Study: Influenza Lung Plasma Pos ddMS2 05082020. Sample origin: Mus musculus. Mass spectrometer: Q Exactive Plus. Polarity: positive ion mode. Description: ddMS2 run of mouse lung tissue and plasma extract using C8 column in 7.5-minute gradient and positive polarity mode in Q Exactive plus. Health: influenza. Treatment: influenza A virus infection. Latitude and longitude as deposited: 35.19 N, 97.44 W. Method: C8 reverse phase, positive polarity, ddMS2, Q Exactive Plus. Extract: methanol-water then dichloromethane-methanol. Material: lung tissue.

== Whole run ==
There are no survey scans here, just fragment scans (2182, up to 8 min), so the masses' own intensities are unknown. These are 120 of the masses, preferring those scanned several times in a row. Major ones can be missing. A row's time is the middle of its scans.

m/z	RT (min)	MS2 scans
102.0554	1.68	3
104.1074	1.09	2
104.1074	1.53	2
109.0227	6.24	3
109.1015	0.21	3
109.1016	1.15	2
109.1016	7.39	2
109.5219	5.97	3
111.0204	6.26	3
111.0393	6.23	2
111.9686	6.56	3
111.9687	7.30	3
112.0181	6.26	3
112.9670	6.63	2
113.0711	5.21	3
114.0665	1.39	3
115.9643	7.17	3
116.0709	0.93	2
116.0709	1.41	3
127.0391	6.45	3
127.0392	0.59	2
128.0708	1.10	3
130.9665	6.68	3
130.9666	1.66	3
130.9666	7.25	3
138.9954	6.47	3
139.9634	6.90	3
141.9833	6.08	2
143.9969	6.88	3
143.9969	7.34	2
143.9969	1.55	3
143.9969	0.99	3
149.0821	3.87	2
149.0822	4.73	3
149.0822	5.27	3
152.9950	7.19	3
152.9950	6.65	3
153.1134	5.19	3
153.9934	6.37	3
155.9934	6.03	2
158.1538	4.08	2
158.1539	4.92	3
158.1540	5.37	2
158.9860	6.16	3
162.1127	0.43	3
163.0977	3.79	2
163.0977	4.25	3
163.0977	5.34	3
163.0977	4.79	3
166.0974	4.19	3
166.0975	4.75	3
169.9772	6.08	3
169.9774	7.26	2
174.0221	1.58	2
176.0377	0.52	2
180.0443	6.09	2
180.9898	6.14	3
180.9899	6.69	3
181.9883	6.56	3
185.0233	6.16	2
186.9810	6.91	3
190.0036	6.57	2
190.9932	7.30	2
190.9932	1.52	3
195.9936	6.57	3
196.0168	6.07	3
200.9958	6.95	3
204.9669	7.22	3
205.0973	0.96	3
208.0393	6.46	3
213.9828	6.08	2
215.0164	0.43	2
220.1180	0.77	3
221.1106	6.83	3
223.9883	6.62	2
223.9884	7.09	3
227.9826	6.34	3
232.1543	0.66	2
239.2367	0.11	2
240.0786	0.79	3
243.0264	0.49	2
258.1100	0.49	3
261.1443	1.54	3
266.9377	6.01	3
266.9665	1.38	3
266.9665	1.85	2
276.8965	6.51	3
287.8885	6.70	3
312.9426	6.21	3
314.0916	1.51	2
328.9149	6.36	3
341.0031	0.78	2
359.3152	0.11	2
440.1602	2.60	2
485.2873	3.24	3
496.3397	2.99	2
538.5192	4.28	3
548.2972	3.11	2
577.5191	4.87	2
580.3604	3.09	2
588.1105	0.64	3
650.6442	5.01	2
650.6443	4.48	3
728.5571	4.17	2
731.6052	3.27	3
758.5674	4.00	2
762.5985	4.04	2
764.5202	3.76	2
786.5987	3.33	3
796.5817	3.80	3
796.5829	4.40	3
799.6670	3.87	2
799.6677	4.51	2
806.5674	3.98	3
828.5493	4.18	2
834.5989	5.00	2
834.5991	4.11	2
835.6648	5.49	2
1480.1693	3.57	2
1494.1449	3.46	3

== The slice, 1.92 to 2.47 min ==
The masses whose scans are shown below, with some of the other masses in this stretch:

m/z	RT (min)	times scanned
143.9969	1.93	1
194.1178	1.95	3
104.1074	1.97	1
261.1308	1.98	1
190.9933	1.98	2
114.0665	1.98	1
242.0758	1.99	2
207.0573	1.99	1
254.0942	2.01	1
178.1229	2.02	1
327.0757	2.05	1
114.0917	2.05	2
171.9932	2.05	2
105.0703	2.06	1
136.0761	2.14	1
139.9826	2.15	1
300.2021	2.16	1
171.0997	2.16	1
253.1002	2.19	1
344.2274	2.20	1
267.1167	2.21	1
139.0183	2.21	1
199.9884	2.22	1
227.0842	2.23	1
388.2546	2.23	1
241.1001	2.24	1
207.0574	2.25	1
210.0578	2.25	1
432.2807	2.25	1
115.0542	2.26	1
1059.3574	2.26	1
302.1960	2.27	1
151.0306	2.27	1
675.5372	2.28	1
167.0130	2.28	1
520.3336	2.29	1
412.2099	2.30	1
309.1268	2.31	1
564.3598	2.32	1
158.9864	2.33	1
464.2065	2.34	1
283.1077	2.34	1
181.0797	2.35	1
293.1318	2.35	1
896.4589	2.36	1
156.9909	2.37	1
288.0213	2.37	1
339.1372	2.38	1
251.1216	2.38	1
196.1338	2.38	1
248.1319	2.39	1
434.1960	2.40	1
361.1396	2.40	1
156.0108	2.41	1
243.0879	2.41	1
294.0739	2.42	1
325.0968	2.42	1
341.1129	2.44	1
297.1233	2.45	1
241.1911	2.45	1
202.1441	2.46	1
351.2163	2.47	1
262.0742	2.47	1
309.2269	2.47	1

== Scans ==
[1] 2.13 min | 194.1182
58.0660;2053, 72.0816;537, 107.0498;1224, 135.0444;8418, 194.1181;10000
C11H16NO2+; most likely C11H16NO2 as [M]+. No structure assigned. Estimated probability 0.87.
Annotated peaks:
194.1181 C11H16NO2+ precursor
135.0444 C8H7O2+ (loss of C3H9N)
107.0498 C7H7O+ (loss of C4H9NO)
72.0816 C4H10N+
58.0660 C3H8N+
Ranked candidates for C11H16NO2 [M]+:
(4-carboxyphenyl)methyl-trimethylazanium, C[N+](C)(C)Cc1ccc(C(=O)O)cc1, p=57%
(3-carboxyphenyl)methyl-trimethylazanium, C[N+](C)(C)Cc1cccc(C(=O)O)c1, p=6%
something else, p=37%

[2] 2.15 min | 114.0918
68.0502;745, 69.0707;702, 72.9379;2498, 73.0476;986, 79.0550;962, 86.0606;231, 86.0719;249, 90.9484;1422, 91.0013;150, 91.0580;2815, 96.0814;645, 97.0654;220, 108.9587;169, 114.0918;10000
Composition C6H12NO+; not identified further. This scan alone may not settle the call.

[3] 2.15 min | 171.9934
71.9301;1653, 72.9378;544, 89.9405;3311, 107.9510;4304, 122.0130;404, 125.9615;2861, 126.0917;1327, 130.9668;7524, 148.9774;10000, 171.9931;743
Likely inorganic or metal-containing ion. Estimated probability 0.80.

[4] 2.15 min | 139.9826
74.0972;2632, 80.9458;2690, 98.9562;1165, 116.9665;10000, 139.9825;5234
Likely inorganic or metal-containing ion. Estimated probability 0.80.

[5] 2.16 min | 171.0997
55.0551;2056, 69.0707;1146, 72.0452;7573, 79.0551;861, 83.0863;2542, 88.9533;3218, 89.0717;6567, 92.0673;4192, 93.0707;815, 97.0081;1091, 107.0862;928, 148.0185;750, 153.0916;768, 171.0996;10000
Ion formula probably C7H16NaO3+. This ion alone may not settle the call.

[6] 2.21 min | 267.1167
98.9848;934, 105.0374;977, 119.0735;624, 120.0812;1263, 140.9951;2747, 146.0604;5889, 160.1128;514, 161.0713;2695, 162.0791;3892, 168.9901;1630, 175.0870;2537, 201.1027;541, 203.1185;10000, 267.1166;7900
Ion formula probably C13H19N2O2S+. This scan alone may not settle the call. Estimated probability 0.62.
Annotated peaks:
267.1166 C13H19N2O2S+ precursor
203.1185 C12H15N2O+ (loss of CH4OS)
201.1027 C12H13N2O+
175.0870 C10H11N2O+ (loss of C3H8OS)
162.0791 C9H10N2O+•
161.0713 C9H9N2O+
160.1128 C11H14N+
146.0604 C9H8NO+
120.0812 C8H10N+
105.0374 C4H9OS+

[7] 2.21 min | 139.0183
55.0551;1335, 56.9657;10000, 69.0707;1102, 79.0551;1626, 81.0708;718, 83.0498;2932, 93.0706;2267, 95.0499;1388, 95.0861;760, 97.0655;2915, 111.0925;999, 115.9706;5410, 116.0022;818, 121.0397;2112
Reads as calcium adduct ion (CaC4H7N2O+). This scan alone may not settle the call. Estimated probability 0.75.

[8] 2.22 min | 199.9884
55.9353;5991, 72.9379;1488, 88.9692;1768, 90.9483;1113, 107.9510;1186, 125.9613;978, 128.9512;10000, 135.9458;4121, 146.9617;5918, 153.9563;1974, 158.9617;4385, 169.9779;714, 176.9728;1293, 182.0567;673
Likely inorganic or metal-containing ion. Estimated probability 0.80.

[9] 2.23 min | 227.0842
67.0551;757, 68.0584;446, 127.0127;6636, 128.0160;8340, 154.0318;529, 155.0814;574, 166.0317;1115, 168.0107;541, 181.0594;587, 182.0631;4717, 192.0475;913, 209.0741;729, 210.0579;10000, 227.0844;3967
Reads as iron adduct ion (FeC9H19N2O+). Estimated probability 0.84.

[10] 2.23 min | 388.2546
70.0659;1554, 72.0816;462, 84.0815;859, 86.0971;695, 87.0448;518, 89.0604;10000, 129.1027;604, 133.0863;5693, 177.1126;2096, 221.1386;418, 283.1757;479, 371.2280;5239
[M+NH4]+ of C16H34O9, probably Octaethylene glycol, OCCOCCOCCOCCOCCOCCOCCOCCO. Estimated probability 0.89. Class: Organooxygen compounds.
Annotated peaks:
371.2280 C16H35O9+ (loss of NH3)
283.1757 C12H27O7+
177.1126 C8H17O4+
133.0863 C6H13O3+
89.0604 C4H9O2+
87.0448 C4H7O2+
Ranked candidates for C16H34O9 [M+NH4]+:
Octaethylene glycol, OCCOCCOCCOCCOCCOCCOCCOCCO, p=89%
something else, p=11%

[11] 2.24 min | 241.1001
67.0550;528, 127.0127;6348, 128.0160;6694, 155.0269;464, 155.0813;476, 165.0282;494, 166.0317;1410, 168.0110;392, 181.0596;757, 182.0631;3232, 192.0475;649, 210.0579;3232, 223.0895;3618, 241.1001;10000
Reads as iron adduct ion (FeC10H21N2O+). Estimated probability 0.90.

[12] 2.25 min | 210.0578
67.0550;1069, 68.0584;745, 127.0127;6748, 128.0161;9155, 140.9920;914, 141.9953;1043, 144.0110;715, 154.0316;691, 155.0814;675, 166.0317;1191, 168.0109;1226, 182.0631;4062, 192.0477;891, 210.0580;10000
Reads as iron adduct ion (FeC9H16NO+). Estimated probability 0.92.

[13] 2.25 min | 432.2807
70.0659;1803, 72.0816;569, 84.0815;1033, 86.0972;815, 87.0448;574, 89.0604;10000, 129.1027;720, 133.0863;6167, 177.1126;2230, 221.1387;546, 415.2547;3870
[M+NH4]+ of C18H38O10, probably Nonaethylene glycol, OCCOCCOCCOCCOCCOCCOCCOCCOCCO. Estimated probability 0.86. Class: Organooxygen compounds.
Annotated peaks:
415.2547 C18H39O10+ (loss of NH3)
221.1387 C10H21O5+
177.1126 C8H17O4+
133.0863 C6H13O3+
89.0604 C4H9O2+
87.0448 C4H7O2+
Ranked candidates for C18H38O10 [M+NH4]+:
Nonaethylene glycol, OCCOCCOCCOCCOCCOCCOCCOCCOCCO, p=86%
something else, p=14%

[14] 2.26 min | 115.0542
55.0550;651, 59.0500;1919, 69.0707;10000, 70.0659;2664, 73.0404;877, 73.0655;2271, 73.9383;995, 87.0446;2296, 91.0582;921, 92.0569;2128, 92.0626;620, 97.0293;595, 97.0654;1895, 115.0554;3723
Unknown.

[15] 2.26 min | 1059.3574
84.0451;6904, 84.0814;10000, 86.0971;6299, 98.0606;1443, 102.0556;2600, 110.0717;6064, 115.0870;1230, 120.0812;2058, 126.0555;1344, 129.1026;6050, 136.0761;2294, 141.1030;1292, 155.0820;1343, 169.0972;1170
Fragments with one fitting formula: 141.1030 C7H13N2O+, 126.0555 C6H8NO2+, 120.0812 C8H10N+, 115.0870 C5H11N2O+, 110.0717 C5H8N3+, 102.0556 C4H8NO2+, 98.0606 C5H8NO+, 86.0971 C5H12N+, 84.0814 C5H10N+, 84.0451 C4H6NO+.

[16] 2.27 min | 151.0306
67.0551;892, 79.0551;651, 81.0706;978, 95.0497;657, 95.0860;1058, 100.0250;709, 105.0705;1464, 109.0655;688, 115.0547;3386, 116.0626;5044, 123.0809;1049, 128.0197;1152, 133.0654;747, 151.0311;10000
Composition C9H8Cl+; not identified further. This scan alone may not settle the call. Estimated probability 0.97.
Annotated peaks:
151.0311 C9H8Cl+ precursor
116.0626 C9H8+•
115.0547 C9H7+ (loss of HCl)
79.0551 C6H7+ (loss of C3HCl)
67.0551 C5H7+ (loss of C4HCl)

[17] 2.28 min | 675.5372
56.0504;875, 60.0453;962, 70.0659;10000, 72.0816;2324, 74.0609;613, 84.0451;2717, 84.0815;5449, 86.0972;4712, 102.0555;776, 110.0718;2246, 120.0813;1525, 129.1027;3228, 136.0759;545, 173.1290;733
Fragments with one fitting formula: 129.1027 C6H13N2O+, 120.0813 C8H10N+, 110.0718 C5H8N3+, 102.0555 C4H8NO2+, 86.0972 C5H12N+, 84.0815 C5H10N+, 84.0451 C4H6NO+, 74.0609 C3H8NO+, 72.0816 C4H10N+, 70.0659 C4H8N+, 60.0453 C2H6NO+, 56.0504 C3H6N+.

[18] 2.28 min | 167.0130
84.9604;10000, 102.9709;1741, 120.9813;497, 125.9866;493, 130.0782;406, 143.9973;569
Likely inorganic or metal-containing ion. Estimated probability 0.80.

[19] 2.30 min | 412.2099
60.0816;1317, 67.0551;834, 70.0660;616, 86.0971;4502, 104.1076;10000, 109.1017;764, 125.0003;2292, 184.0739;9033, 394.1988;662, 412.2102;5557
Tentatively the lipid LPC 9:1;O (C17H34NO8P, [M+H]+). Estimated probability 0.76.
Annotated peaks:
412.2102 C17H35NO8P+ precursor
184.0739 C5H15NO4P+
125.0003 C2H6O4P+
109.1017 C8H13+
104.1076 C5H14NO+
86.0971 C5H12N+
70.0660 C4H8N+
67.0551 C5H7+
60.0816 C3H10N+

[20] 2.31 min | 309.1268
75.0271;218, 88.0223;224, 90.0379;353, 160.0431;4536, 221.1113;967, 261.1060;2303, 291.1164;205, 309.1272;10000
Ion formula probably C15H21N2O3S+. Estimated probability 0.59.
Annotated peaks:
309.1272 C15H21N2O3S+ precursor
291.1164 C15H19N2O2S+ (loss of H2O)
261.1060 C14H17N2OS+ (loss of CH4O2)
221.1113 C12H17N2S+ (loss of C3H4O3)
160.0431 C6H10NO2S+
90.0379 C3H8NS+
88.0223 C3H6NS+
75.0271 C3H7S+

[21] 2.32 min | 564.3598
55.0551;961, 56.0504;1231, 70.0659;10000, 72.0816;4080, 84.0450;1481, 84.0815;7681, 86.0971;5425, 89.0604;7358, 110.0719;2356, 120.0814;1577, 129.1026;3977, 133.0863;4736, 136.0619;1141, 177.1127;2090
Composition C24H54NO13+; not identified further. Estimated probability 0.95. Class: Organooxygen compounds. This scan alone may not settle the call.
Annotated peaks:
177.1127 C8H17O4+
133.0863 C6H13O3+
89.0604 C4H9O2+
55.0551 C4H7+

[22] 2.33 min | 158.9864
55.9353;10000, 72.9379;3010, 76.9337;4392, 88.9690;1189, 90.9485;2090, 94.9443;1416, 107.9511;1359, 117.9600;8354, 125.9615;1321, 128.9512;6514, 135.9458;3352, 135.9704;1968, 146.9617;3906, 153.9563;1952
Likely inorganic or metal-containing ion. Estimated probability 0.80.

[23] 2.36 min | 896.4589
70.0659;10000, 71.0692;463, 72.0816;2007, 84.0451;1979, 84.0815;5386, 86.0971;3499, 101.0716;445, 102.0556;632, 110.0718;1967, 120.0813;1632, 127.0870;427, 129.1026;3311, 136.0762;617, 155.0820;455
Fragments with one fitting formula: 136.0762 C8H10NO+, 120.0813 C8H10N+, 110.0718 C5H8N3+, 102.0556 C4H8NO2+, 86.0971 C5H12N+, 84.0815 C5H10N+, 84.0451 C4H6NO+, 72.0816 C4H10N+, 70.0659 C4H8N+.

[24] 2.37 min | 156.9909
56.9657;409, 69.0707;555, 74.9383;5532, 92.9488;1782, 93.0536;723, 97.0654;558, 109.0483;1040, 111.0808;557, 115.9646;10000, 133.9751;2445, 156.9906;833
Likely inorganic or metal-containing ion. Estimated probability 0.80.

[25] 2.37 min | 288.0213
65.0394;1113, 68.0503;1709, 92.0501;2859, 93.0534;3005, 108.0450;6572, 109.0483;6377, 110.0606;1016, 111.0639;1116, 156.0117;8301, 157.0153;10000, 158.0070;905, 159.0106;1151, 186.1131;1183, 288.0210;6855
Composition C10H11ClN3O3S+; not identified further. Estimated probability 0.92.
Annotated peaks:
288.0210 C10H11ClN3O3S+ precursor
159.0106 C4H5N3O2S+•
156.0117 C6H6NO2S+
110.0606 C6H8NO+
108.0450 C6H6NO+
92.0501 C6H6N+
68.0503 C4H6N+
65.0394 C5H5+

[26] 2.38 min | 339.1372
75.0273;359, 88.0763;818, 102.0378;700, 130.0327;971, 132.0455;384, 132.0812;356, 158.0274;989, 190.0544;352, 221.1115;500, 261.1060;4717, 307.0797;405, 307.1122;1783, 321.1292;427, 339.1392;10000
Precursor loses CH4O to 307.1122. Formula candidates: C16H23N2O4S+ 0.78. Top candidate: [M+H]+ of C16H22N2O4S. Under C16H23N2O4S+: assigned ions: 321.1292 C16H21N2O3S+, 307.1122 C15H19N2O3S+, 261.1060 C14H17N2OS+, 221.1115 C12H17N2S+, 190.0544 C7H12NO3S+, 158.0274 C6H8NO2S+, 132.0812 C9H10N+, 132.0455 C8H6NO+, 130.0327 C5H8NOS+, 102.0378 C4H8NS+, 88.0763 C4H10NO+, 75.0273 C3H7S+.

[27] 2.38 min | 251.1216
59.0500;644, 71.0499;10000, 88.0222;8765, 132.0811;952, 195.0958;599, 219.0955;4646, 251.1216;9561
Formula candidates: C13H19N2OS+ 0.63. Top candidate: [M+H]+ of C13H18N2OS. Under C13H19N2OS+: assigned product ions: 219.0955 C12H15N2S+, 195.0958 C10H15N2S+, 132.0811 C9H10N+, 88.0222 C3H6NS+, 71.0499 C4H7O+, 59.0500 C3H7O+.

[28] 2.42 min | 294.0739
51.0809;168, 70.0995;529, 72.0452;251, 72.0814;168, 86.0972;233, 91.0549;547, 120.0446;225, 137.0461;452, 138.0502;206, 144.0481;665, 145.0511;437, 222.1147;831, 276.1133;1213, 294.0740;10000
Fragments with one fitting formula: 91.0549 C7H7+, 86.0972 C5H12N+, 72.0814 C4H10N+, 72.0452 C3H6NO+.

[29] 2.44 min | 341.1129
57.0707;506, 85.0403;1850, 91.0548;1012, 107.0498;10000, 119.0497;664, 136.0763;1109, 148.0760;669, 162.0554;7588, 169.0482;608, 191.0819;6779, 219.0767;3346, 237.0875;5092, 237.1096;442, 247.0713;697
Fragments with one fitting formula: 136.0763 C8H10NO+, 107.0498 C7H7O+, 91.0548 C7H7+, 85.0403 C3H5N2O+, 57.0707 C4H9+.

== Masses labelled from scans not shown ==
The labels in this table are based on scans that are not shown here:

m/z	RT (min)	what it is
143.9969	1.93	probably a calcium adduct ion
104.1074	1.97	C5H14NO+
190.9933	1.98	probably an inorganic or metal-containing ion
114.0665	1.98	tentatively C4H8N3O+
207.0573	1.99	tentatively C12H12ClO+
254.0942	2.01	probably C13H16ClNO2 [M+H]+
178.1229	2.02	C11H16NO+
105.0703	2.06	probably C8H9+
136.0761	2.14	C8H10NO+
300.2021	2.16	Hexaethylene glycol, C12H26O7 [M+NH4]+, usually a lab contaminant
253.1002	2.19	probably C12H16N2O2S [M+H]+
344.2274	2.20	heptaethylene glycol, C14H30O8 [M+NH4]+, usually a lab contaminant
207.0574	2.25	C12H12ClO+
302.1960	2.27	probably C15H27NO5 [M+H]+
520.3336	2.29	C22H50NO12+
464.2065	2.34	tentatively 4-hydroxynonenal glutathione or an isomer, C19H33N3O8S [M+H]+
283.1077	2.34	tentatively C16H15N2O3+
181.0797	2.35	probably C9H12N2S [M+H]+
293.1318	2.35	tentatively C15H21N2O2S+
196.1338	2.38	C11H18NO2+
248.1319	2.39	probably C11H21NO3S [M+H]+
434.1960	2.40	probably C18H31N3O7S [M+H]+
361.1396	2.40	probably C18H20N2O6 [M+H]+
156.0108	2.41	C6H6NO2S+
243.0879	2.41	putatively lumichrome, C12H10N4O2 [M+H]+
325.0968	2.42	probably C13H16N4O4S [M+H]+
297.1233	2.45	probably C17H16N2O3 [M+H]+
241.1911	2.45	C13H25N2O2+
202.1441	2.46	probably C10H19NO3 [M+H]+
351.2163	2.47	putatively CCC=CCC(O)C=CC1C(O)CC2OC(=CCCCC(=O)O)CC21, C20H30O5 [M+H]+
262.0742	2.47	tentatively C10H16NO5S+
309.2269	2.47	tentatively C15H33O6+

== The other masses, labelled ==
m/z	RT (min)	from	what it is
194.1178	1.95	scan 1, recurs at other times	probably C11H16NO2 [M]+ (perhaps background, or a peak's tail)
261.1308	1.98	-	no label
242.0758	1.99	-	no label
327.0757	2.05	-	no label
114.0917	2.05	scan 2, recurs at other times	probably C6H12NO+ (perhaps background, or a peak's tail)
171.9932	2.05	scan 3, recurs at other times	probably an inorganic or metal-containing ion (perhaps background, or a peak's tail)
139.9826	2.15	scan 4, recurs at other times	probably an inorganic or metal-containing ion (perhaps background, or a peak's tail)
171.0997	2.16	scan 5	tentatively C7H16NaO3+
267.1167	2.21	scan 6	tentatively C13H19N2O2S+
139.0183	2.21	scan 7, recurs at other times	probably a calcium adduct ion (perhaps background, or a peak's tail)
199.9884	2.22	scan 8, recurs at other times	probably an inorganic or metal-containing ion (perhaps background, or a peak's tail)
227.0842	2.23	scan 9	probably an iron adduct ion
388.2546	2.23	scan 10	likely Octaethylene glycol, C16H34O9 [M+NH4]+, usually a lab contaminant
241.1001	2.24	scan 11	probably an iron adduct ion
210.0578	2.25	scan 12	probably an iron adduct ion
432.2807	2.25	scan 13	likely Nonaethylene glycol, C18H38O10 [M+NH4]+, usually a lab contaminant
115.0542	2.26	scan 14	no label
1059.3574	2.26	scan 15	no label
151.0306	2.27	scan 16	probably C9H8Cl+
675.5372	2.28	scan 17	no label
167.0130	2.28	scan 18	probably an inorganic or metal-containing ion
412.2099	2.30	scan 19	tentatively LPC 9:1;O, C17H34NO8P [M+H]+
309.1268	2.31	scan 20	tentatively C15H21N2O3S+
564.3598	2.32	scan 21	probably C24H54NO13+
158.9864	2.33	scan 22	probably an inorganic or metal-containing ion
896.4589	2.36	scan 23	no label
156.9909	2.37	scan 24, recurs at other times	probably an inorganic or metal-containing ion (perhaps background, or a peak's tail)
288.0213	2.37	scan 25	C10H11ClN3O3S+
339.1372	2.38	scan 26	no label
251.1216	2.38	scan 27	no label
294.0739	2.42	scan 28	no label
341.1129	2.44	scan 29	no label